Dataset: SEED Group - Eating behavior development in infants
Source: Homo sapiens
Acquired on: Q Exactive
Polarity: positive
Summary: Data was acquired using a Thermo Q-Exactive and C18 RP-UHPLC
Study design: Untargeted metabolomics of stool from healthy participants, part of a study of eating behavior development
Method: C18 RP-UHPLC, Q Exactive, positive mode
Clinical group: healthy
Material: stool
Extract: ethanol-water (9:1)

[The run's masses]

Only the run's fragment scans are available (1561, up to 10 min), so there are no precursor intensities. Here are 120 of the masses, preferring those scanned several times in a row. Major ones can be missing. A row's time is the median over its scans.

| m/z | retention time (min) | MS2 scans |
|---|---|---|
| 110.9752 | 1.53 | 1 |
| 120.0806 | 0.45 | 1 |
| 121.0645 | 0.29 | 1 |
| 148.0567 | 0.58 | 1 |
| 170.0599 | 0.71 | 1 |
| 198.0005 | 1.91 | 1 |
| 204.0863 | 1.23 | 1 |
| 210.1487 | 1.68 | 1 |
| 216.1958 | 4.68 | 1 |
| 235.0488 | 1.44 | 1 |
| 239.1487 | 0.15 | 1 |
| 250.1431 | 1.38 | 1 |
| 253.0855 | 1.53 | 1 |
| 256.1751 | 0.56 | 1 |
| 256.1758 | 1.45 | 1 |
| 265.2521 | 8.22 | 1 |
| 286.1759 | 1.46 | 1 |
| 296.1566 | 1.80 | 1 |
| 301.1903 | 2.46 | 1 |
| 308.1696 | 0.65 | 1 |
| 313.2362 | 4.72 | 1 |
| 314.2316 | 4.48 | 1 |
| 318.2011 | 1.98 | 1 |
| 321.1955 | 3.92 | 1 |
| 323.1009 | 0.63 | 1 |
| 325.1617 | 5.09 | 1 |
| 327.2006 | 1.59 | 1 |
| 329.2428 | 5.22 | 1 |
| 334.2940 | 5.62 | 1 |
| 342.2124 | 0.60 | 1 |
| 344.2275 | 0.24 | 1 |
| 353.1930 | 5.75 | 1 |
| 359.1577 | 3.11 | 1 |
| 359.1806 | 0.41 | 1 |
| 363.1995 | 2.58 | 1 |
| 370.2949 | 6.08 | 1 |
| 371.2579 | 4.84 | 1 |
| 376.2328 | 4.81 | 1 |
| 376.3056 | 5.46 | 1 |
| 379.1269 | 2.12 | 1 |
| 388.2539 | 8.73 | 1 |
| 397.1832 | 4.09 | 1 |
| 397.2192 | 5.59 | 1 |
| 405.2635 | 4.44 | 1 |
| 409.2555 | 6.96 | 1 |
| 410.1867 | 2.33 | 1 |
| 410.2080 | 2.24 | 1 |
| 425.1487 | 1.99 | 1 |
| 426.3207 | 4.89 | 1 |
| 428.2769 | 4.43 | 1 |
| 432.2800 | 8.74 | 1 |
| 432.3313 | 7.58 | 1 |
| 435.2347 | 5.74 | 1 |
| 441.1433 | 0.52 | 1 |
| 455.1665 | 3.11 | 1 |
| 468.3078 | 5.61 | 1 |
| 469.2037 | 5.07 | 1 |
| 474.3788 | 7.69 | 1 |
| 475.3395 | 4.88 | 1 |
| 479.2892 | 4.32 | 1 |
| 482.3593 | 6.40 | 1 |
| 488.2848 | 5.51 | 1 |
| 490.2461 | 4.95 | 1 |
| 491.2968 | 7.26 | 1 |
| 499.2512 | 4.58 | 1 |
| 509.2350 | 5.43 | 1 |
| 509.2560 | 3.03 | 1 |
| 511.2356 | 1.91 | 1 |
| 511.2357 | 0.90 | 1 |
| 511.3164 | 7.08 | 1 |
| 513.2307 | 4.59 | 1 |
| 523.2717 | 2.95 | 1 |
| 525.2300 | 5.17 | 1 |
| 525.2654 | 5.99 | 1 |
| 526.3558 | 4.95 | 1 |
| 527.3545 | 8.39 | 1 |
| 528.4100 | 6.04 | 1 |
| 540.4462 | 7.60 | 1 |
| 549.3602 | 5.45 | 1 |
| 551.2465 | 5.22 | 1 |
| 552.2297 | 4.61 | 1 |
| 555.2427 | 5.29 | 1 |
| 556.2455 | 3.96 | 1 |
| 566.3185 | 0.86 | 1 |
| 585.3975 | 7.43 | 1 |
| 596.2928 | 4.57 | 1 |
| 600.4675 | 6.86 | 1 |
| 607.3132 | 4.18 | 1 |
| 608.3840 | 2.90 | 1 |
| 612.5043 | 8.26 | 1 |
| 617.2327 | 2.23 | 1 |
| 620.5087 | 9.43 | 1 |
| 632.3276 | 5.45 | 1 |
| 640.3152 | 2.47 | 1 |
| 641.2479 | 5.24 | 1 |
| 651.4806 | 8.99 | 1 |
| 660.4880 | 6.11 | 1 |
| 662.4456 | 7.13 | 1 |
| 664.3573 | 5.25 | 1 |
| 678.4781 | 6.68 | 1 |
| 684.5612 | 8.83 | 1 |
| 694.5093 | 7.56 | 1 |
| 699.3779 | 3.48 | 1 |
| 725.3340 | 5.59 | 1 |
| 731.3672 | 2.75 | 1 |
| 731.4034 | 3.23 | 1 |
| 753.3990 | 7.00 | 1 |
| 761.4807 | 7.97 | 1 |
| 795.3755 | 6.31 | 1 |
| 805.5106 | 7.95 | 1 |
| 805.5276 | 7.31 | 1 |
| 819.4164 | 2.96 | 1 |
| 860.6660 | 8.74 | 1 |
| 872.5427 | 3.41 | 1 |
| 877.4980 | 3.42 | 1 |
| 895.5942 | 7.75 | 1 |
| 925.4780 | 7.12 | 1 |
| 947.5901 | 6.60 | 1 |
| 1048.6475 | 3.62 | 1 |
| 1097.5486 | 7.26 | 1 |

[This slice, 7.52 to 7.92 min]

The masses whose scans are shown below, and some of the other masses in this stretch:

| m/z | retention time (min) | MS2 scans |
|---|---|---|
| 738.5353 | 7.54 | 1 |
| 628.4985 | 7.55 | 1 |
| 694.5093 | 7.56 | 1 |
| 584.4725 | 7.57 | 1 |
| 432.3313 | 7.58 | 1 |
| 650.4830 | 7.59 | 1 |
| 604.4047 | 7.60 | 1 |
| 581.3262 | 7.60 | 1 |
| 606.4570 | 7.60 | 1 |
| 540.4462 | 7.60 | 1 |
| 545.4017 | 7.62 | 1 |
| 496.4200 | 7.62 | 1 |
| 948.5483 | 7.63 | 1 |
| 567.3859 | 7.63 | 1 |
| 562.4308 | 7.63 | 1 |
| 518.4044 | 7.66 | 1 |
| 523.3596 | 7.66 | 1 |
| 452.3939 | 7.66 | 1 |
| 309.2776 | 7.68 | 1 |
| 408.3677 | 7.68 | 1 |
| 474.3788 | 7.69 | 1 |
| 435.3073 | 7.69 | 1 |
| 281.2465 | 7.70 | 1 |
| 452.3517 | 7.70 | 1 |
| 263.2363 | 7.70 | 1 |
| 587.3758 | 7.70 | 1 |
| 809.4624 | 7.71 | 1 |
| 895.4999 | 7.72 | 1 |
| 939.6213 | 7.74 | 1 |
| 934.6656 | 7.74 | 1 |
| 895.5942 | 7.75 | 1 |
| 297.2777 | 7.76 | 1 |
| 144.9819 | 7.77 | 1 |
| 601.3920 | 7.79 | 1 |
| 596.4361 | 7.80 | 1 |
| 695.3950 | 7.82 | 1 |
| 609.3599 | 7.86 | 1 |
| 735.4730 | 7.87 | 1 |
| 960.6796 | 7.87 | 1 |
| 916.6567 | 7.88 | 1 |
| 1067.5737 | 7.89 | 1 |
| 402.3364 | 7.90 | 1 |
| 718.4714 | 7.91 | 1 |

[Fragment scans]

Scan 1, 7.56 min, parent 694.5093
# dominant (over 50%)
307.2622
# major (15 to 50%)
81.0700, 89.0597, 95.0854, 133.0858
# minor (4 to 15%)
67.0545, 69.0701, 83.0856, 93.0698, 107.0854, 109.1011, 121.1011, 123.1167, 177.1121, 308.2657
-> Likely formula C36H68O11 ([M+NH4]+, ion C36H72NO11+). Estimated probability 0.91. Class: Fatty Acyls.
Annotated peaks:
  m/z 67.0545 C5H7+
  m/z 69.0701 C5H9+
  m/z 81.0700 C6H9+
  m/z 83.0856 C6H11+
  m/z 89.0597 C4H9O2+
  m/z 93.0698 C7H9+
  m/z 95.0854 C7H11+
  m/z 107.0854 C8H11+
  m/z 109.1011 C8H13+
  m/z 121.1011 C9H13+
  m/z 123.1167 C9H15+
  m/z 177.1121 C8H17O4+
  m/z 307.2622 C20H35O2+
Ranked candidates for C36H68O11 [M+NH4]+:
  22% CCCCCC=CCC=CCCCCCCCC(=O)OCCOCCOCCOCCOCCOCCOCCOCCOCCO (in silico)
  78% none of these

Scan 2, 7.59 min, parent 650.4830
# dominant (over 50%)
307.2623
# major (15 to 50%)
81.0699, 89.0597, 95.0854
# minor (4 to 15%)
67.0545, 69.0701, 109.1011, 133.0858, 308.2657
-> Likely formula C34H64O10 ([M+NH4]+, ion C34H68NO10+). Estimated probability 0.93. Class: Fatty Acyls.
Annotated peaks:
  m/z 67.0545 C5H7+
  m/z 69.0701 C5H9+
  m/z 81.0699 C6H9+
  m/z 95.0854 C7H11+
  m/z 109.1011 C8H13+
  m/z 307.2623 C20H35O2+
Ranked candidates for C34H64O10 [M+NH4]+:
  19% CCCCCC=CCC=CCCCCCCCC(=O)OCCOCCOCCOCCOCCOCCOCCOCCO (in silico)
  81% none of these

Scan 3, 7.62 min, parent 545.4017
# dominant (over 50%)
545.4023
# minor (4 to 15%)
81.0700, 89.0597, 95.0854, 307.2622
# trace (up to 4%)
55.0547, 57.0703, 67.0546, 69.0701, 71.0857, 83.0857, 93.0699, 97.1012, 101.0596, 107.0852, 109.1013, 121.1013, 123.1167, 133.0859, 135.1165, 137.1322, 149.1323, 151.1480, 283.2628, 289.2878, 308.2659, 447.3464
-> Best ion formula, uncertain: C28H58NaO8+. Estimated probability 0.90. Class: Organooxygen compounds. This ion alone may not settle the call.
Annotated peaks:
  m/z 55.0547 C4H7+
  m/z 57.0703 C4H9+
  m/z 67.0546 C5H7+
  m/z 69.0701 C5H9+
  m/z 71.0857 C5H11+
  m/z 81.0700 C6H9+
  m/z 83.0857 C6H11+
  m/z 93.0699 C7H9+
  m/z 95.0854 C7H11+
  m/z 97.1012 C7H13+
  m/z 101.0596 C5H9O2+
  m/z 107.0852 C8H11+
  m/z 109.1013 C8H13+
  m/z 121.1013 C9H13+
  m/z 123.1167 C9H15+
  m/z 135.1165 C10H15+
  m/z 137.1322 C10H17+
  m/z 149.1323 C11H17+
  m/z 151.1480 C11H19+
  m/z 283.2628 C18H35O2+
  m/z 545.4023 precursor

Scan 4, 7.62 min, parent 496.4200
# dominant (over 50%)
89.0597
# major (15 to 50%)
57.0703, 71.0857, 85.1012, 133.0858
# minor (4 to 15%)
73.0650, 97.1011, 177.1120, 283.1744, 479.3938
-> [M+NH4]+ of C26H54O7; a weak lead is 3,6,9,12,15,18-Hexaoxadotriacontan-1-ol, CCCCCCCCCCCCCCOCCOCCOCCOCCOCCOCCO or something close to it. Estimated probability 0.58. Class: Organooxygen compounds.
Annotated peaks:
  m/z 57.0703 C4H9+
  m/z 71.0857 C5H11+
  m/z 73.0650 C4H9O+
  m/z 85.1012 C6H13+
  m/z 97.1011 C7H13+
  m/z 283.1744 C12H27O7+
  m/z 479.3938 C26H55O7+ (loss of NH3)

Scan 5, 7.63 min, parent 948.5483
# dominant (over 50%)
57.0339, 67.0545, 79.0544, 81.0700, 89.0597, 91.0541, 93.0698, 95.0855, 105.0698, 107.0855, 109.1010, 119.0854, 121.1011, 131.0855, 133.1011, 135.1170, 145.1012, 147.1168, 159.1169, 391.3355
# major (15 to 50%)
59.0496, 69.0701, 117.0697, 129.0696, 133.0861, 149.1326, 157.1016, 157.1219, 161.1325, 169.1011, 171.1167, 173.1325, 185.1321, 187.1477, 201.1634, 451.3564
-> Likely formula C47H78O18 ([M+NH4]+, ion C47H82NO18+). Estimated probability 0.81.
Annotated peaks:
  m/z 57.0339 C3H5O+
  m/z 59.0496 C3H7O+
  m/z 67.0545 C5H7+
  m/z 69.0701 C5H9+
  m/z 79.0544 C6H7+
  m/z 81.0700 C6H9+
  m/z 89.0597 C4H9O2+
  m/z 91.0541 C7H7+
  m/z 93.0698 C7H9+
  m/z 95.0855 C7H11+
  m/z 105.0698 C8H9+
  m/z 107.0855 C8H11+
  m/z 109.1010 C8H13+
  m/z 117.0697 C9H9+
  m/z 119.0854 C9H11+
  m/z 121.1011 C9H13+
  m/z 129.0696 C10H9+
  m/z 131.0855 C10H11+
  m/z 135.1170 C10H15+
  m/z 145.1012 C11H13+
  m/z 147.1168 C11H15+
  m/z 149.1326 C11H17+
  m/z 157.1016 C12H13+
  m/z 157.1219 C9H17O2+
  m/z 159.1169 C12H15+
  m/z 161.1325 C12H17+
  m/z 169.1011 C13H13+
  m/z 171.1167 C13H15+
  m/z 173.1325 C13H17+
  m/z 185.1321 C14H17+
  m/z 187.1477 C14H19+
  m/z 201.1634 C15H21+
  m/z 391.3355 C29H43+
  m/z 451.3564 C31H47O2+

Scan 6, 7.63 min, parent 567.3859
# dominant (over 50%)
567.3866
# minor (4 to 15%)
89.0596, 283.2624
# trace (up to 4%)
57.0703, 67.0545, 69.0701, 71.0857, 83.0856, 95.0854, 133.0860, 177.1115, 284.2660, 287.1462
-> [M+Na]+ of C30H56O8; a weak lead is CCCCCC=CCC=CCCCCCCCC(=O)OCCOCCOCCOCCOCCOCCO or something close to it. Estimated probability 0.59. Class: Fatty Acyls. This ion alone may not settle the call.
Annotated peaks:
  m/z 57.0703 C4H9+
  m/z 67.0545 C5H7+
  m/z 69.0701 C5H9+
  m/z 71.0857 C5H11+
  m/z 83.0856 C6H11+
  m/z 95.0854 C7H11+
  m/z 283.2624 C18H35O2+
  m/z 287.1462 C12H24NaO6+
  m/z 567.3866 precursor

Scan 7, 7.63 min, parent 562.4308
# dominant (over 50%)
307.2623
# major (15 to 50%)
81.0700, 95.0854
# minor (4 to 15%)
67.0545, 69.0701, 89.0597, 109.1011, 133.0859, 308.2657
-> Elutes with scan 6, and the two masses fit one molecule, C30H56O8, as [M+Na]+ there and [M+NH4]+ here. [M+NH4]+ of C30H56O8; a weak lead is CCCCCC=CCC=CCCCCCCCC(=O)OCCOCCOCCOCCOCCOCCO or something close to it. Estimated probability 0.63. Class: Fatty Acyls.
Annotated peaks:
  m/z 67.0545 C5H7+
  m/z 69.0701 C5H9+
  m/z 81.0700 C6H9+
  m/z 95.0854 C7H11+
  m/z 109.1011 C8H13+
  m/z 307.2623 C20H35O2+

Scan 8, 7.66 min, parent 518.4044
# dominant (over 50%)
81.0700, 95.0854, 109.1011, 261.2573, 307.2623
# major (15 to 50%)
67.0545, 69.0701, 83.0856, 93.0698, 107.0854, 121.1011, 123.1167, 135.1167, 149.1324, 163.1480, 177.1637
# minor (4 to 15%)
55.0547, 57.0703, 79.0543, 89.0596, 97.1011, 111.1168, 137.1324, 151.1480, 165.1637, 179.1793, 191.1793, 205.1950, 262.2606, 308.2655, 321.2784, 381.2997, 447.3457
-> Likely formula C28H52O7 ([M+NH4]+, ion C28H56NO7+). Estimated probability 0.90. Class: Fatty Acyls. This scan alone may not settle the call.
Annotated peaks:
  m/z 55.0547 C4H7+
  m/z 57.0703 C4H9+
  m/z 67.0545 C5H7+
  m/z 69.0701 C5H9+
  m/z 79.0543 C6H7+
  m/z 81.0700 C6H9+
  m/z 83.0856 C6H11+
  m/z 93.0698 C7H9+
  m/z 95.0854 C7H11+
  m/z 97.1011 C7H13+
  m/z 107.0854 C8H11+
  m/z 109.1011 C8H13+
  m/z 111.1168 C8H15+
  m/z 121.1011 C9H13+
  m/z 123.1167 C9H15+
  m/z 135.1167 C10H15+
  m/z 137.1324 C10H17+
  m/z 149.1324 C11H17+
  m/z 151.1480 C11H19+
  m/z 163.1480 C12H19+
  m/z 165.1637 C12H21+
  m/z 177.1637 C13H21+
  m/z 179.1793 C13H23+
  m/z 191.1793 C14H23+
  m/z 205.1950 C15H25+
  m/z 261.2573 C19H33+
  m/z 447.3457 C28H47O4+

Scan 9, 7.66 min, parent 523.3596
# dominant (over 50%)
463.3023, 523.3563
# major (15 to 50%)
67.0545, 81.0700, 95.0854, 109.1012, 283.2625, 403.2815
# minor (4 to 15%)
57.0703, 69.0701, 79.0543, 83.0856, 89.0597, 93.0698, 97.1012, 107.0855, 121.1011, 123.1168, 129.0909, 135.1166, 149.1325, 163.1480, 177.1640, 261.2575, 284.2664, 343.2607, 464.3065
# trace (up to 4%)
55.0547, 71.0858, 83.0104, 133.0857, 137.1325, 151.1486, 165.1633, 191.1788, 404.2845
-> Elutes with scan 8, and the two masses fit one molecule, C28H52O7, as [M+NH4]+ there and [M+Na]+ here. From this scan alone: Low-mass fragments fit 163.1480 C12H19+, 149.1325 C11H17+, 137.1325 C10H17+, 135.1166 C10H15+, 129.0909 C7H13O2+, 123.1168 C9H15+, 121.1011 C9H13+, 109.1012 C8H13+, 107.0855 C8H11+, 97.1012 C7H13+, 95.0854 C7H11+, 93.0698 C7H9+, 89.0597 C4H9O2+, 83.0856 C6H11+, 81.0700 C6H9+, 79.0543 C6H7+, 71.0858 C5H11+, 69.0701 C5H9+, 67.0545 C5H7+, 57.0703 C4H9+, 55.0547 C4H7+. Formula candidates: C28H52NaO7+ 0.25. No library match.

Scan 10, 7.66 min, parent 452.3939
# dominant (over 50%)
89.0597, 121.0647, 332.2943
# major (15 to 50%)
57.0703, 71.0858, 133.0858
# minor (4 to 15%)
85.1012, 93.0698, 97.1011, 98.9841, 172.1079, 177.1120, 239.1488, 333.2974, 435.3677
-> Likely formula C24H50O6 ([M+NH4]+, ion C24H54NO6+). Estimated probability 0.74. Class: Organooxygen compounds.
Annotated peaks:
  m/z 57.0703 C4H9+
  m/z 71.0858 C5H11+
  m/z 85.1012 C6H13+
  m/z 93.0698 C7H9+
  m/z 97.1011 C7H13+
  m/z 121.0647 C8H9O+
  m/z 239.1488 C10H23O6+
  m/z 435.3677 C24H51O6+ (loss of NH3)
Ranked candidates for C24H50O6 [M+NH4]+:
  39% CCCCCCCCCCCCCCOCCOCCOCCOCCOCCO
  8% CCCCCCCCCCOCCOCCOCCOCCOCCOCCCC
  4% CCCCCCCOCCOCCOCCOCCOCCOCCCCCCC
  4% CCCCCCCCOCCOCCOCCOCCOCCOCCCCCC
  45% none of these

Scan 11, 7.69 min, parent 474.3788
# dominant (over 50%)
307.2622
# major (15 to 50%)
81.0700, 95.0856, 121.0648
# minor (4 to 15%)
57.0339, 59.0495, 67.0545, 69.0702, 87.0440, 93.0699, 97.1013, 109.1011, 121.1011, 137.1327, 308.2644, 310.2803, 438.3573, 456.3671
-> Likely formula C26H48O6 ([M+NH4]+, ion C26H52NO6+). Estimated probability 0.87. Class: Fatty Acyls.
Annotated peaks:
  m/z 57.0339 C3H5O+
  m/z 59.0495 C3H7O+
  m/z 67.0545 C5H7+
  m/z 69.0702 C5H9+
  m/z 81.0700 C6H9+
  m/z 87.0440 C4H7O2+
  m/z 93.0699 C7H9+
  m/z 95.0856 C7H11+
  m/z 97.1013 C7H13+
  m/z 109.1011 C8H13+
  m/z 121.0648 C8H9O+
  m/z 121.1011 C9H13+
  m/z 137.1327 C10H17+
  m/z 438.3573 C26H48NO4+ (loss of 2 H2O)
  m/z 456.3671 C26H50NO5+ (loss of H2O)

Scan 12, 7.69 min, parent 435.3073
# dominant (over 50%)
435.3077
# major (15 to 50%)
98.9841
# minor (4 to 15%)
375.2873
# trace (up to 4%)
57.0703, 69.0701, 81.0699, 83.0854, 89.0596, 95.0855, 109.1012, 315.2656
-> Likely formula C24H44O5 ([M+Na]+, ion C24H44NaO5+). Estimated probability 0.98.
Annotated peaks:
  m/z 57.0703 C4H9+
  m/z 69.0701 C5H9+
  m/z 81.0699 C6H9+
  m/z 83.0854 C6H11+
  m/z 95.0855 C7H11+
  m/z 109.1012 C8H13+
  m/z 315.2656 C20H36NaO+ (loss of C4H8O4)
  m/z 375.2873 C22H40NaO3+ (loss of C2H4O2)
  m/z 435.3077 precursor

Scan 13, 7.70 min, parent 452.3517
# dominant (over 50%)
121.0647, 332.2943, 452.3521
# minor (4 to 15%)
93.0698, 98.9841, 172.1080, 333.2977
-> The ion is C30H46NO2+. Estimated probability 0.94.
Annotated peaks:
  m/z 93.0698 C7H9+
  m/z 121.0647 C8H9O+
  m/z 332.2943 C22H38NO+ (loss of C8H8O)
  m/z 452.3521 precursor

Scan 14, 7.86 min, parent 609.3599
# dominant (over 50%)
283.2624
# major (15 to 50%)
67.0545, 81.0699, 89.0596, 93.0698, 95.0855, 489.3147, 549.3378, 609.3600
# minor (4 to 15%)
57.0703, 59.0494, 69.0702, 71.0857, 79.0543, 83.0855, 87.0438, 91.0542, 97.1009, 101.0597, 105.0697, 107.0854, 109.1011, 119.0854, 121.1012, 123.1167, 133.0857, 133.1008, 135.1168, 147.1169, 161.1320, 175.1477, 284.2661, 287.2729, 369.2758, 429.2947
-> Neutral losses: C2H4O2 to 549.3378. Low-mass fragments fit 161.1320 C12H17+, 147.1169 C11H15+, 135.1168 C10H15+, 123.1167 C9H15+, 121.1012 C9H13+, 119.0854 C9H11+, 109.1011 C8H13+, 107.0854 C8H11+, 105.0697 C8H9+, 101.0597 C5H9O2+, 95.0855 C7H11+, 93.0698 C7H9+, 91.0542 C7H7+, 89.0596 C4H9O2+, 83.0855 C6H11+, 81.0699 C6H9+, 79.0543 C6H7+, 71.0857 C5H11+, 69.0702 C5H9+, 67.0545 C5H7+, 57.0703 C4H9+. No formula scored well. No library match.

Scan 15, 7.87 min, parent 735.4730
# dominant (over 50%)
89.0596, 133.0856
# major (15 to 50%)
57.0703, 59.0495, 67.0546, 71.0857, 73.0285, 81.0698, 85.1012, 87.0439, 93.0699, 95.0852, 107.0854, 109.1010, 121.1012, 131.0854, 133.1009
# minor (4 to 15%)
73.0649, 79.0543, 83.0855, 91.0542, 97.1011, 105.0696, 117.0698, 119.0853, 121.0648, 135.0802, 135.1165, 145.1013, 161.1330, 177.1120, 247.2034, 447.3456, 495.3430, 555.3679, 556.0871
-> Low-mass fragments fit 161.1330 C12H17+, 145.1013 C11H13+, 135.1165 C10H15+, 131.0854 C10H11+, 121.1012 C9H13+, 121.0648 C8H9O+, 119.0853 C9H11+, 117.0698 C9H9+, 109.1010 C8H13+, 107.0854 C8H11+, 105.0696 C8H9+, 95.0852 C7H11+, 93.0699 C7H9+, 91.0542 C7H7+, 89.0596 C4H9O2+, 87.0439 C4H7O2+, 85.1012 C6H13+, 83.0855 C6H11+, 81.0698 C6H9+, 79.0543 C6H7+, 73.0649 C4H9O+, 73.0285 C3H5O2+, 71.0857 C5H11+, 67.0546 C5H7+, 59.0495 C3H7O+, 57.0703 C4H9+. Formula candidates: C34H71O16+ 0.34. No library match.

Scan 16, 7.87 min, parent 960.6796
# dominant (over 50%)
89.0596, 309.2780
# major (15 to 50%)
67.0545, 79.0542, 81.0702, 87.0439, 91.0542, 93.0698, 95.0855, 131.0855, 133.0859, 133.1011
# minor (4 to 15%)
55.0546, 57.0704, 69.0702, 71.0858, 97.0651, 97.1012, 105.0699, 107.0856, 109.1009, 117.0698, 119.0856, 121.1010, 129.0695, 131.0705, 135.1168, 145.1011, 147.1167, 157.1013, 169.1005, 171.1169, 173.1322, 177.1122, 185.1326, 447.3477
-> Low-mass fragments fit 171.1169 C13H15+, 169.1005 C13H13+, 157.1013 C12H13+, 147.1167 C11H15+, 145.1011 C11H13+, 135.1168 C10H15+, 131.0855 C10H11+, 129.0695 C10H9+, 121.1010 C9H13+, 119.0856 C9H11+, 117.0698 C9H9+, 109.1009 C8H13+, 107.0856 C8H11+, 105.0699 C8H9+, 95.0855 C7H11+, 93.0698 C7H9+, 91.0542 C7H7+, 89.0596 C4H9O2+, 87.0439 C4H7O2+, 81.0702 C6H9+, 79.0542 C6H7+, 71.0858 C5H11+, 69.0702 C5H9+, 67.0545 C5H7+. No formula scored well. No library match.

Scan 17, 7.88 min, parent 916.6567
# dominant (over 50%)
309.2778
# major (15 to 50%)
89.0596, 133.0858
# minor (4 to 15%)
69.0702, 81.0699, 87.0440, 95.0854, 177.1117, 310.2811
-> Likely CCCCCCCCC=CCCCCCCCC(=O)OCCOCCOCCOCCOCCOCCOCCOCCOCCOCCOCCOCCOCCOCCO or a close isomer (C46H90O16, [M+NH4]+). Estimated probability 0.73.
Annotated peaks:
  m/z 69.0702 C5H9+
  m/z 81.0699 C6H9+
  m/z 87.0440 C4H7O2+
  m/z 89.0596 C4H9O2+
  m/z 95.0854 C7H11+
  m/z 177.1117 C8H17O4+
  m/z 309.2778 C20H37O2+

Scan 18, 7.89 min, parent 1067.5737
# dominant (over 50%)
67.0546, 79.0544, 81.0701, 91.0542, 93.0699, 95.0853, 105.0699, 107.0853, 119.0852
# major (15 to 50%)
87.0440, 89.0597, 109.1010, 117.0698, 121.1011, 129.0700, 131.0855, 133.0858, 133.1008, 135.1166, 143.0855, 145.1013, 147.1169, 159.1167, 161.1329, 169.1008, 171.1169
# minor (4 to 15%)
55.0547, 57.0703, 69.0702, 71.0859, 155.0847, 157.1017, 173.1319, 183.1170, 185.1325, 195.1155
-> Low-mass fragments fit 173.1319 C13H17+, 171.1169 C13H15+, 169.1008 C13H13+, 161.1329 C12H17+, 159.1167 C12H15+, 157.1017 C12H13+, 155.0847 C12H11+, 147.1169 C11H15+, 145.1013 C11H13+, 143.0855 C11H11+, 135.1166 C10H15+, 131.0855 C10H11+, 129.0700 C10H9+, 121.1011 C9H13+, 119.0852 C9H11+, 117.0698 C9H9+, 109.1010 C8H13+, 107.0853 C8H11+, 105.0699 C8H9+, 95.0853 C7H11+, 93.0699 C7H9+, 91.0542 C7H7+, 89.0597 C4H9O2+, 87.0440 C4H7O2+, 81.0701 C6H9+, 79.0544 C6H7+, 71.0859 C5H11+, 69.0702 C5H9+, 67.0546 C5H7+, 57.0703 C4H9+, 55.0547 C4H7+. No formula scored well. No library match.

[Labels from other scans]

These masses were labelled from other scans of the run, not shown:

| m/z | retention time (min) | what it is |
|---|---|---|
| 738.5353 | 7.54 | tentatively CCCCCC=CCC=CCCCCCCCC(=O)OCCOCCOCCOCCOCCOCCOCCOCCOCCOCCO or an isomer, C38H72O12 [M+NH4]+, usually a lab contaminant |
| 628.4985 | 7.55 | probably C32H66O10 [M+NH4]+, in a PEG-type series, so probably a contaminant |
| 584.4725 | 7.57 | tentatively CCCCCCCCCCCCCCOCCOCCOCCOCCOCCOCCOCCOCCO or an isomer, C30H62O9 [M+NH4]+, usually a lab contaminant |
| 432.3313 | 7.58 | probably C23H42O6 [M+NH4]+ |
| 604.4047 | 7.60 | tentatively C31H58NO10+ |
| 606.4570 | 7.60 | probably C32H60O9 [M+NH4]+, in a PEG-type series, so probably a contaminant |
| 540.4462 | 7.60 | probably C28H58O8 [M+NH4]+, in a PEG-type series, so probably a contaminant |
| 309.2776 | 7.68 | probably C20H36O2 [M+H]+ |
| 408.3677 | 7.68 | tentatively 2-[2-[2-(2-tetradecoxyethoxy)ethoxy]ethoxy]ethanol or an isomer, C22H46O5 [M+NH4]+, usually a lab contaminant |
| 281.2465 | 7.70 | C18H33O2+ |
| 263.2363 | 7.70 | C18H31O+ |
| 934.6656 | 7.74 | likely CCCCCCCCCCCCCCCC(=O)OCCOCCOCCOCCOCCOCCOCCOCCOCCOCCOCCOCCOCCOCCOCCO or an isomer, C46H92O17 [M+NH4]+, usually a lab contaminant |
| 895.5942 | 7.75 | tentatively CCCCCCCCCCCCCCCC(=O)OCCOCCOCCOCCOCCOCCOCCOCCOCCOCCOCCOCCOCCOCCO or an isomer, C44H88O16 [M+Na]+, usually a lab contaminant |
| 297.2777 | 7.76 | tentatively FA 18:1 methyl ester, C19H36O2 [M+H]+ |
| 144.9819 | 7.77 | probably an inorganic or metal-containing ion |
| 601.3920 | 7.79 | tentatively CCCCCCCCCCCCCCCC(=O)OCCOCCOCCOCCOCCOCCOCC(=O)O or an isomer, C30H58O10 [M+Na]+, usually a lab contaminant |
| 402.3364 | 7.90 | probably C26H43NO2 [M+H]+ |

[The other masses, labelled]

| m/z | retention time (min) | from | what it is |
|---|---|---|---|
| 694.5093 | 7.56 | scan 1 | probably C36H68O11 [M+NH4]+, in a PEG-type series, so probably a contaminant |
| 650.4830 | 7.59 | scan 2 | probably C34H64O10 [M+NH4]+, in a PEG-type series, so probably a contaminant |
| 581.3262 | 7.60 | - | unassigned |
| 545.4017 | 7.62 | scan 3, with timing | probably [M+Na]+ of the molecule that gives 540.4462 (C28H58O8), in a PEG-type series, so probably a contaminant |
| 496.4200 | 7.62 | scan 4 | tentatively 3,6,9,12,15,18-Hexaoxadotriacontan-1-ol or an isomer, C26H54O7 [M+NH4]+, usually a lab contaminant |
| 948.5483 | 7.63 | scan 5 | probably C47H78O18 [M+NH4]+ |
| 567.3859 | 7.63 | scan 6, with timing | probably [M+Na]+ of the molecule that gives 562.4308 (tentatively CCCCCC=CCC=CCCCCCCCC(=O)OCCOCCOCCOCCOCCOCCO or an isomer), usually a lab contaminant |
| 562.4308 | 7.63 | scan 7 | tentatively CCCCCC=CCC=CCCCCCCCC(=O)OCCOCCOCCOCCOCCOCCO or an isomer, C30H56O8 [M+NH4]+, usually a lab contaminant |
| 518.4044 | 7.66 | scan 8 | probably C28H52O7 [M+NH4]+, in a PEG-type series, so probably a contaminant |
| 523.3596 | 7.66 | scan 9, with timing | probably [M+Na]+ of the molecule that gives 518.4044 (C28H52O7), in a PEG-type series, so probably a contaminant |
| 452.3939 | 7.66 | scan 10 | probably C24H50O6 [M+NH4]+, in a PEG-type series, so probably a contaminant |
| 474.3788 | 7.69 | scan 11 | probably C26H48O6 [M+NH4]+, in a PEG-type series, so probably a contaminant |
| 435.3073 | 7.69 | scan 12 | probably C24H44O5 [M+Na]+ |
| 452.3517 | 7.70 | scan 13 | C30H46NO2+ |
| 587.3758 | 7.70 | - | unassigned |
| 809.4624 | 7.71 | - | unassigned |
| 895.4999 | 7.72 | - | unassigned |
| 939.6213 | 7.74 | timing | probably [M+Na]+ of the molecule that gives 934.6656 (C46H92O17), usually a lab contaminant |
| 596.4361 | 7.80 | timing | probably [M+NH4]+ of the molecule that gives 601.3920 (C30H58O10), usually a lab contaminant |
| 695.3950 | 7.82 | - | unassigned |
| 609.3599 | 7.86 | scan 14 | unassigned |
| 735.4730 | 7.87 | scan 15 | unassigned |
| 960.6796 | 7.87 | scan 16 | unassigned |
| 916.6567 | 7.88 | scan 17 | likely CCCCCCCCC=CCCCCCCCC(=O)OCCOCCOCCOCCOCCOCCOCCOCCOCCOCCOCCOCCOCCOCCO or an isomer, C46H90O16 [M+NH4]+, usually a lab contaminant |
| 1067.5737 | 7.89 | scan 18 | unassigned |
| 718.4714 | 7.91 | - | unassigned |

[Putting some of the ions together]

- At 7.60 min, 2 masses probably come from one molecule, C28H58O8, in a PEG-type series, so probably a contaminant: 540.4462 [M+NH4]+ and 545.4017 [M+Na]+.
- At 7.63 min, 2 masses probably come from one molecule, tentatively CCCCCC=CCC=CCCCCCCCC(=O)OCCOCCOCCOCCOCCOCCO or an isomer (C30H56O8), usually a lab contaminant: 562.4308 [M+NH4]+ and 567.3859 [M+Na]+.
- At 7.66 min, 2 masses probably come from one molecule, C28H52O7, in a PEG-type series, so probably a contaminant: 518.4044 [M+NH4]+ and 523.3596 [M+Na]+.
- At 7.74 min, 2 masses probably come from one molecule, likely CCCCCCCCCCCCCCCC(=O)OCCOCCOCCOCCOCCOCCOCCOCCOCCOCCOCCOCCOCCOCCOCCO or an isomer (C46H92O17), usually a lab contaminant: 934.6656 [M+NH4]+ and 939.6213 [M+Na]+.
- At 7.79 min, 2 masses probably come from one molecule, tentatively CCCCCCCCCCCCCCCC(=O)OCCOCCOCCOCCOCCOCCOCC(=O)O or an isomer (C30H58O10), usually a lab contaminant: 601.3920 [M+Na]+ and 596.4361 [M+NH4]+.